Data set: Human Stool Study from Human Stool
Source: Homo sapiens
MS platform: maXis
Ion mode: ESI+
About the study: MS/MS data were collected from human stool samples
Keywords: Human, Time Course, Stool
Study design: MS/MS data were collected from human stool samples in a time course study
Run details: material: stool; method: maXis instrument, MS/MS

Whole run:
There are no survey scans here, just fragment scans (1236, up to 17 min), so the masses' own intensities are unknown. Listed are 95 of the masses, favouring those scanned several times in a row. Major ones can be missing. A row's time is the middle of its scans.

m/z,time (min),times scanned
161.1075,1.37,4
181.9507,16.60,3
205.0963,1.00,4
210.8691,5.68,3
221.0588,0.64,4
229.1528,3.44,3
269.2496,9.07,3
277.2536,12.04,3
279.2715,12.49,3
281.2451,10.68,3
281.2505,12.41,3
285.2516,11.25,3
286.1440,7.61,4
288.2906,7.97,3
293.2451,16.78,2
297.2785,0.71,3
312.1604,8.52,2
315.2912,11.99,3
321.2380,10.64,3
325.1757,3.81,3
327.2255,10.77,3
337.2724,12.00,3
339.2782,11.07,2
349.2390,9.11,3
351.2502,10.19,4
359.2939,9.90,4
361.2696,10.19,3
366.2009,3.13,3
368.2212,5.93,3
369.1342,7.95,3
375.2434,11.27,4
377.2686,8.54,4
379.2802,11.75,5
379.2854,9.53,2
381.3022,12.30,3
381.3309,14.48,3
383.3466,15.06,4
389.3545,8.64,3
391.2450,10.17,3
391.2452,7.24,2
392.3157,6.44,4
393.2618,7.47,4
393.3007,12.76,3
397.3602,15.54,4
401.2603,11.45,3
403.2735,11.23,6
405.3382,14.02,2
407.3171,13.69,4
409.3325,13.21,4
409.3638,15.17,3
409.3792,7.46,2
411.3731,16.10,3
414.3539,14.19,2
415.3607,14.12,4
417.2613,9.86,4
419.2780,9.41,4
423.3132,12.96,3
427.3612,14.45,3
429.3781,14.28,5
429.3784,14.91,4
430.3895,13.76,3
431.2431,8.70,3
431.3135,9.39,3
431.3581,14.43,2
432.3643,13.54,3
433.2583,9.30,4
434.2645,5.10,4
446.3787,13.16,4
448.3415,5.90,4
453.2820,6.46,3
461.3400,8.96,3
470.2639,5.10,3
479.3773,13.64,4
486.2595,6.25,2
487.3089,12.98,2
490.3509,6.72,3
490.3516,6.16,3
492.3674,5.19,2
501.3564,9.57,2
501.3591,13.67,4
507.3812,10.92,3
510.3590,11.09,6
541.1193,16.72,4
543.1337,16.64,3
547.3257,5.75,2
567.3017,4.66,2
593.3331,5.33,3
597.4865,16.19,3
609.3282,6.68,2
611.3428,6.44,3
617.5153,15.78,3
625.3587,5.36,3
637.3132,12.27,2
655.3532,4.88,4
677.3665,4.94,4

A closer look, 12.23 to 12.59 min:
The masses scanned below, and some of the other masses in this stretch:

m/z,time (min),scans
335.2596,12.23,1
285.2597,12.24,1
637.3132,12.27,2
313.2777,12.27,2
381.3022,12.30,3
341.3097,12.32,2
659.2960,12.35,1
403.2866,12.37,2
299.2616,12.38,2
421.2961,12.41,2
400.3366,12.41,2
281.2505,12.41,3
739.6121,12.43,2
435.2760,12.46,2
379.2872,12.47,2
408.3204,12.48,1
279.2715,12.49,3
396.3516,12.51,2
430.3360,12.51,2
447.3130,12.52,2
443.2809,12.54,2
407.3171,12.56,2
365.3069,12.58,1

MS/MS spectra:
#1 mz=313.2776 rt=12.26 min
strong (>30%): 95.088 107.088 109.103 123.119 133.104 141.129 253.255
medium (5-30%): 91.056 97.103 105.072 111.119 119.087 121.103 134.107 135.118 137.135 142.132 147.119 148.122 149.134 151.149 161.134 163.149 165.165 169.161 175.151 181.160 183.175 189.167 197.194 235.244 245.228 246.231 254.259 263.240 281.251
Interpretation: Candidate ion formulas, none certain: C19H37O3+ 0.31. Mass differences fit C2H4O2 to 253.255. Fragments with one fitting formula: 165.165 C12H21+, 151.149 C11H19+, 123.119 C9H15+, 111.119 C8H15+, 109.103 C8H13+, 107.088 C8H11+, 97.103 C7H13+.

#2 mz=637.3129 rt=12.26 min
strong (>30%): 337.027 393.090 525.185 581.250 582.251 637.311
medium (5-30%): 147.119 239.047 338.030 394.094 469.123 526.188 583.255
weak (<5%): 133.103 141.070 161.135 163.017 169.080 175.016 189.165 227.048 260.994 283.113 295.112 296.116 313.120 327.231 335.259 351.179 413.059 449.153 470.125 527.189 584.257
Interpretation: Best ion formula, uncertain: C33H51O8P2+.
Structure candidates for C33H50O8P2 [M+H]+, most likely first: 47% CC(C)(C)c1ccc(OP2(=O)OCC3(CO2)COP(=O)(Oc2ccc(C(C)(C)C)cc2C(C)(C)C)OC3)c(C(C)(C)C)c1 | 53% something else
Peak assignments: 147.119 C11H15+ | 393.090 C15H23O8P2+ | 469.123 C21H27O8P2+ | 525.185 C25H35O8P2+ | 581.250 C29H43O8P2+ loss of C4H8 | 637.311 C33H51O8P2+ (precursor)

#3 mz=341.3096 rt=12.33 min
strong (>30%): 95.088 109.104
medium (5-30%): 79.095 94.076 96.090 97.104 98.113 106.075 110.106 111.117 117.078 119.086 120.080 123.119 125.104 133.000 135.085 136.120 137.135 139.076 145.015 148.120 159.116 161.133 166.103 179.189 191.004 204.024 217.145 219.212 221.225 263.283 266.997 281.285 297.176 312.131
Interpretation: Ion formula C21H41O3+; adduct and structure open. This scan alone may not settle the call. Much of the strong signal is not assigned to this ion.

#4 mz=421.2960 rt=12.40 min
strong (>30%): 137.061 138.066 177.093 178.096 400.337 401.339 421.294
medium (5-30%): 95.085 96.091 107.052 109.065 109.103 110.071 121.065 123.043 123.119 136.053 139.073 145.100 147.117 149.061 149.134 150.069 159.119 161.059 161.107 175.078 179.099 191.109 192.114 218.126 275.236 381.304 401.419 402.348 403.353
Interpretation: Fragments with one fitting formula: 149.134 C11H17+, 123.119 C9H15+, 109.103 C8H13+.

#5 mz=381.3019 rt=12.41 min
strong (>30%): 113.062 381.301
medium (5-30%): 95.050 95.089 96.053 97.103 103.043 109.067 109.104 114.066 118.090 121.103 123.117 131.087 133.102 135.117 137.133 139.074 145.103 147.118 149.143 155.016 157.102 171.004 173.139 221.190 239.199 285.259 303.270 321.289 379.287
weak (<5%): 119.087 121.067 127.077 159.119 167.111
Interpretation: Best ion formula, uncertain: C23H41O4+.
Peak assignments: 95.050 C6H7O+ | 97.103 C7H13+ | 109.067 C7H9O+ | 113.062 C6H9O2+ | 119.087 C9H11+ | 121.103 C9H13+ | 123.117 C9H15+ | 127.077 C7H11O2+ | 131.087 C10H11+ | 133.102 C10H13+ | 135.117 C10H15+ | 137.133 C10H17+ | 139.074 C8H11O2+ | 145.103 C11H13+ | 147.118 C11H15+ | 157.102 C12H13+ | 159.119 C12H15+ | 221.190 C15H25O+ | 239.199 C15H27O2+ | 285.259 C21H33+ | 303.270 C21H35O+ loss of C2H6O3 | 381.301 C23H41O4+ (precursor)

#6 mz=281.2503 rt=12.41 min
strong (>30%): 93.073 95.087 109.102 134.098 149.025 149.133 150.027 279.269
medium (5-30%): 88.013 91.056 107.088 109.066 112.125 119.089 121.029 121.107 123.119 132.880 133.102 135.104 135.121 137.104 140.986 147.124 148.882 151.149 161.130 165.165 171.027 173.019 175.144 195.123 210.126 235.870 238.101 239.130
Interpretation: Best ion formula, uncertain: C18H33O2+. Much of the strong signal is not assigned to this ion.

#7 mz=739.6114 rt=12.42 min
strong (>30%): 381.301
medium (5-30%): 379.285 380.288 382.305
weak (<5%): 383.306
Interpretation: Ion formula C42H84NaO8+; adduct and structure open.

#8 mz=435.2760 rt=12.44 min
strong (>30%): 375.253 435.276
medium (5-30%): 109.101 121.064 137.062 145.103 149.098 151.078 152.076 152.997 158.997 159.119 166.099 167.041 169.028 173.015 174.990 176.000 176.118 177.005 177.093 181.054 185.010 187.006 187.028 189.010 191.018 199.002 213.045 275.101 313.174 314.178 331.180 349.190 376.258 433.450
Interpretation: Mass differences fit C2H4O2 to 375.253.

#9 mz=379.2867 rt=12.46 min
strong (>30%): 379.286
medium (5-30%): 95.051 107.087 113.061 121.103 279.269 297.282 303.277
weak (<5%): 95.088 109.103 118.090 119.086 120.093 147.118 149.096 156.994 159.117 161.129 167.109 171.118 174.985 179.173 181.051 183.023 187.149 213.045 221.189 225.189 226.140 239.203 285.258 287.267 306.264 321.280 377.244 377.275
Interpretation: Candidate ion formulas, none certain: C23H39O4+ 0.64. Assuming C23H39O4+: fragment formulas: 321.280 C21H37O2+, 297.282 C19H37O2+, 285.258 C21H33+, 279.269 C19H35O+, 239.203 C15H27O2+, 221.189 C15H25O+, 187.149 C14H19+, 181.051 C9H9O4+, 171.118 C13H15+, 159.117 C12H15+, 149.096 C10H13O+, 147.118 C11H15+, 121.103 C9H13+, 119.086 C9H11+, 113.061 C6H9O2+, 109.103 C8H13+, 107.087 C8H11+, 95.088 C7H11+, 95.051 C6H7O+.

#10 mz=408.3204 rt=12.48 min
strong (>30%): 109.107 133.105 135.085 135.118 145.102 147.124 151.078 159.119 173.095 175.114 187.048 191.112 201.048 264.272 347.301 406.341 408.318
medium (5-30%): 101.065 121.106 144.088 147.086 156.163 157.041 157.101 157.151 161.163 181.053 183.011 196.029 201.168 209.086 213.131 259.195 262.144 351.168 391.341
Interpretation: Best ion formula, uncertain: C25H43O4+. What was isolated is the M+1 isotope of that ion.

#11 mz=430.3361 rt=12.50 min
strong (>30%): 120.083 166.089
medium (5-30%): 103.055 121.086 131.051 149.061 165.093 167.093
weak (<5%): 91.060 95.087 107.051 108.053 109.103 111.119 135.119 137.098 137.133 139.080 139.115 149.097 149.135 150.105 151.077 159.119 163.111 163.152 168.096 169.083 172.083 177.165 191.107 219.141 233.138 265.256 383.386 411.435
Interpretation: C27H44NO3+; most likely C27H43NO3 as [M+H]+. No structure assigned. Much of the strong signal is not assigned to this ion.

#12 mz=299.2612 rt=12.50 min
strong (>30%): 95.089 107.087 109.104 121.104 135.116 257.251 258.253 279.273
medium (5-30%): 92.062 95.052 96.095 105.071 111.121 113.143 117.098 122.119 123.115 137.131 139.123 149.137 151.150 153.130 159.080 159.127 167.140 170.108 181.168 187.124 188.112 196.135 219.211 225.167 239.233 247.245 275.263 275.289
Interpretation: Candidate ion formulas, none certain: C18H35O3+ 0.25. Mass differences fit C2H2O to 257.251. Fragments with one fitting formula: 151.150 C11H19+.

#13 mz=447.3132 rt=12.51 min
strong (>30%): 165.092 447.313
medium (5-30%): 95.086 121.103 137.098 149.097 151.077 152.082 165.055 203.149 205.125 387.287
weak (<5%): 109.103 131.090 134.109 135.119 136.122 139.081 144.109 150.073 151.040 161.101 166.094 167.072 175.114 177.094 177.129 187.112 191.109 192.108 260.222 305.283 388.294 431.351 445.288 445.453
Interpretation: Fragments with one fitting formula: 137.098 C9H13O+, 135.119 C10H15+, 121.103 C9H13+, 109.103 C8H13+.

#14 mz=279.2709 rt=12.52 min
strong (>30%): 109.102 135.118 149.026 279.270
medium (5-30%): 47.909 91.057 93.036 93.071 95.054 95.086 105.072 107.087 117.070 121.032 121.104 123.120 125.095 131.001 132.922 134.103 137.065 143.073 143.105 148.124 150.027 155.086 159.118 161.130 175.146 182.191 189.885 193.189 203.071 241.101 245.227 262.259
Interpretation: Fragments with one fitting formula: 135.118 C10H15+, 109.102 C8H13+, 107.087 C8H11+, 93.071 C7H9+.

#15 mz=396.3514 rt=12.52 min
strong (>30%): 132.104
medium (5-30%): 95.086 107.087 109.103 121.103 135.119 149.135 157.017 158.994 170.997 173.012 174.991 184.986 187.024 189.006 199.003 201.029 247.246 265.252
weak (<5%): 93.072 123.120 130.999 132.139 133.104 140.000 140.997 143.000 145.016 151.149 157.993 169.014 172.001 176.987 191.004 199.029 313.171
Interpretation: Best ion formula, uncertain: C24H46NO3+. Likely class: Carboxylic acids and derivatives.
Peak assignments: 93.072 C7H9+ | 95.086 C7H11+ | 107.087 C8H11+ | 109.103 C8H13+ | 121.103 C9H13+ | 132.104 C6H14NO2+ | 132.139 C7H18NO+ | 265.252 C18H33O+

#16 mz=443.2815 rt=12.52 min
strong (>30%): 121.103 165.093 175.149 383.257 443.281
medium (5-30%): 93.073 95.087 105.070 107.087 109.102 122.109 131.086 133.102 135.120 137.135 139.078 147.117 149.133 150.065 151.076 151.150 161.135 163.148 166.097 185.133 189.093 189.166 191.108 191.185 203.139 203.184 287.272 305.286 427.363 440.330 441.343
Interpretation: Best ion formula, uncertain: C27H39O5+.
Peak assignments: 95.087 C7H11+ | 105.070 C8H9+ | 107.087 C8H11+ | 109.102 C8H13+ | 121.103 C9H13+ | 131.086 C10H11+ | 133.102 C10H13+ | 137.135 C10H17+ | 147.117 C11H15+ | 149.133 C11H17+ | 151.076 C9H11O2+ | 151.150 C11H19+ | 163.148 C12H19+ | 165.093 C10H13O2+ | 175.149 C13H19+ | 185.133 C14H17+ | 189.093 C12H13O2+ | 189.166 C14H21+ | 191.108 C12H15O2+ | 287.272 C21H35+ | 383.257 C25H35O3+ loss of C2H4O2 | 443.281 C27H39O5+ (precursor)

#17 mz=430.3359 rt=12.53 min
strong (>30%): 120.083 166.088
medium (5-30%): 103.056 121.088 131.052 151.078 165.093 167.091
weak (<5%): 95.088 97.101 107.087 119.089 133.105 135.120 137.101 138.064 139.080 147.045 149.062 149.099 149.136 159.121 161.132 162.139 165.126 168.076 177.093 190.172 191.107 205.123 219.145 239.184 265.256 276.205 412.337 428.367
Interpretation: C27H44NO3+; most likely C27H43NO3 as [M+H]+. No structure assigned. Likely class: Carboxylic acids and derivatives.
Peak assignments: 103.056 C8H7+ | 120.083 C8H10N+ | 165.093 C10H13O2+ | 166.088 C9H12NO2+

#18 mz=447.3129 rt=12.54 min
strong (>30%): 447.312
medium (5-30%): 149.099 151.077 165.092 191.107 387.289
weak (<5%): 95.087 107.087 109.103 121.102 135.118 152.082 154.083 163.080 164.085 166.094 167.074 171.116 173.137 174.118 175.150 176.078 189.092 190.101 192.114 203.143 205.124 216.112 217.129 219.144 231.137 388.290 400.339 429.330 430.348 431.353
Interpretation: Mass differences fit C2H4O2 to 387.289. Fragments with one fitting formula: 109.103 C8H13+, 107.087 C8H11+, 95.087 C7H11+.

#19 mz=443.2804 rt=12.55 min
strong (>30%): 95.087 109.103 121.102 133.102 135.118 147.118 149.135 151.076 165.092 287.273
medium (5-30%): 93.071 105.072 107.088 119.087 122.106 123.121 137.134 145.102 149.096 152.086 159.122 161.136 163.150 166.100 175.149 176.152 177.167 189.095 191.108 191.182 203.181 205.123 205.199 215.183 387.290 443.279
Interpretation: Best ion formula, uncertain: C27H39O5+. This scan alone may not settle the call.
Peak assignments: 93.071 C7H9+ | 95.087 C7H11+ | 105.072 C8H9+ | 107.088 C8H11+ | 109.103 C8H13+ | 119.087 C9H11+ | 121.102 C9H13+ | 133.102 C10H13+ | 135.118 C10H15+ | 137.134 C10H17+ | 145.102 C11H13+ | 147.118 C11H15+ | 149.096 C10H13O+ | 149.135 C11H17+ | 151.076 C9H11O2+ | 163.150 C12H19+ | 165.092 C10H13O2+ | 175.149 C13H19+ | 191.108 C12H15O2+ | 191.182 C14H23+ | 203.181 C15H23+ | 205.123 C13H17O2+ | 287.273 C21H35+ | 387.290 C25H39O3+ loss of C2O2 | 443.279 C27H39O5+ (precursor)

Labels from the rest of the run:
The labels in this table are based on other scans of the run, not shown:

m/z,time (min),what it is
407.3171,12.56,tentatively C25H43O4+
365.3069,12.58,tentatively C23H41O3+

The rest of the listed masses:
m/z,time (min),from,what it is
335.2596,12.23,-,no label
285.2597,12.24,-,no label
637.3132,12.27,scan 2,tentatively C33H51O8P2+
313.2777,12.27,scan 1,no label
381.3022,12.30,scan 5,tentatively C23H41O4+
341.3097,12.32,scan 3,probably C21H41O3+ (the spectrum may be mixed)
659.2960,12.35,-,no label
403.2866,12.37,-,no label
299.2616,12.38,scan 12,no label
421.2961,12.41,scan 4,no label
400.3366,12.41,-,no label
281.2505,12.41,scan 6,tentatively C18H33O2+ (the spectrum may be mixed)
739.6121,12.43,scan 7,C42H84NaO8+
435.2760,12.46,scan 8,no label
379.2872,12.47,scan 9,no label
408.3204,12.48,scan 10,perhaps an isotope peak of C25H43O4+
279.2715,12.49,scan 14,no label
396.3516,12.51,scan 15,tentatively C24H46NO3+
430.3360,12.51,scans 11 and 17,probably C27H43NO3 [M+H]+ (the spectrum may be mixed)
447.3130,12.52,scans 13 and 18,no label
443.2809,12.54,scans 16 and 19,tentatively C27H39O5+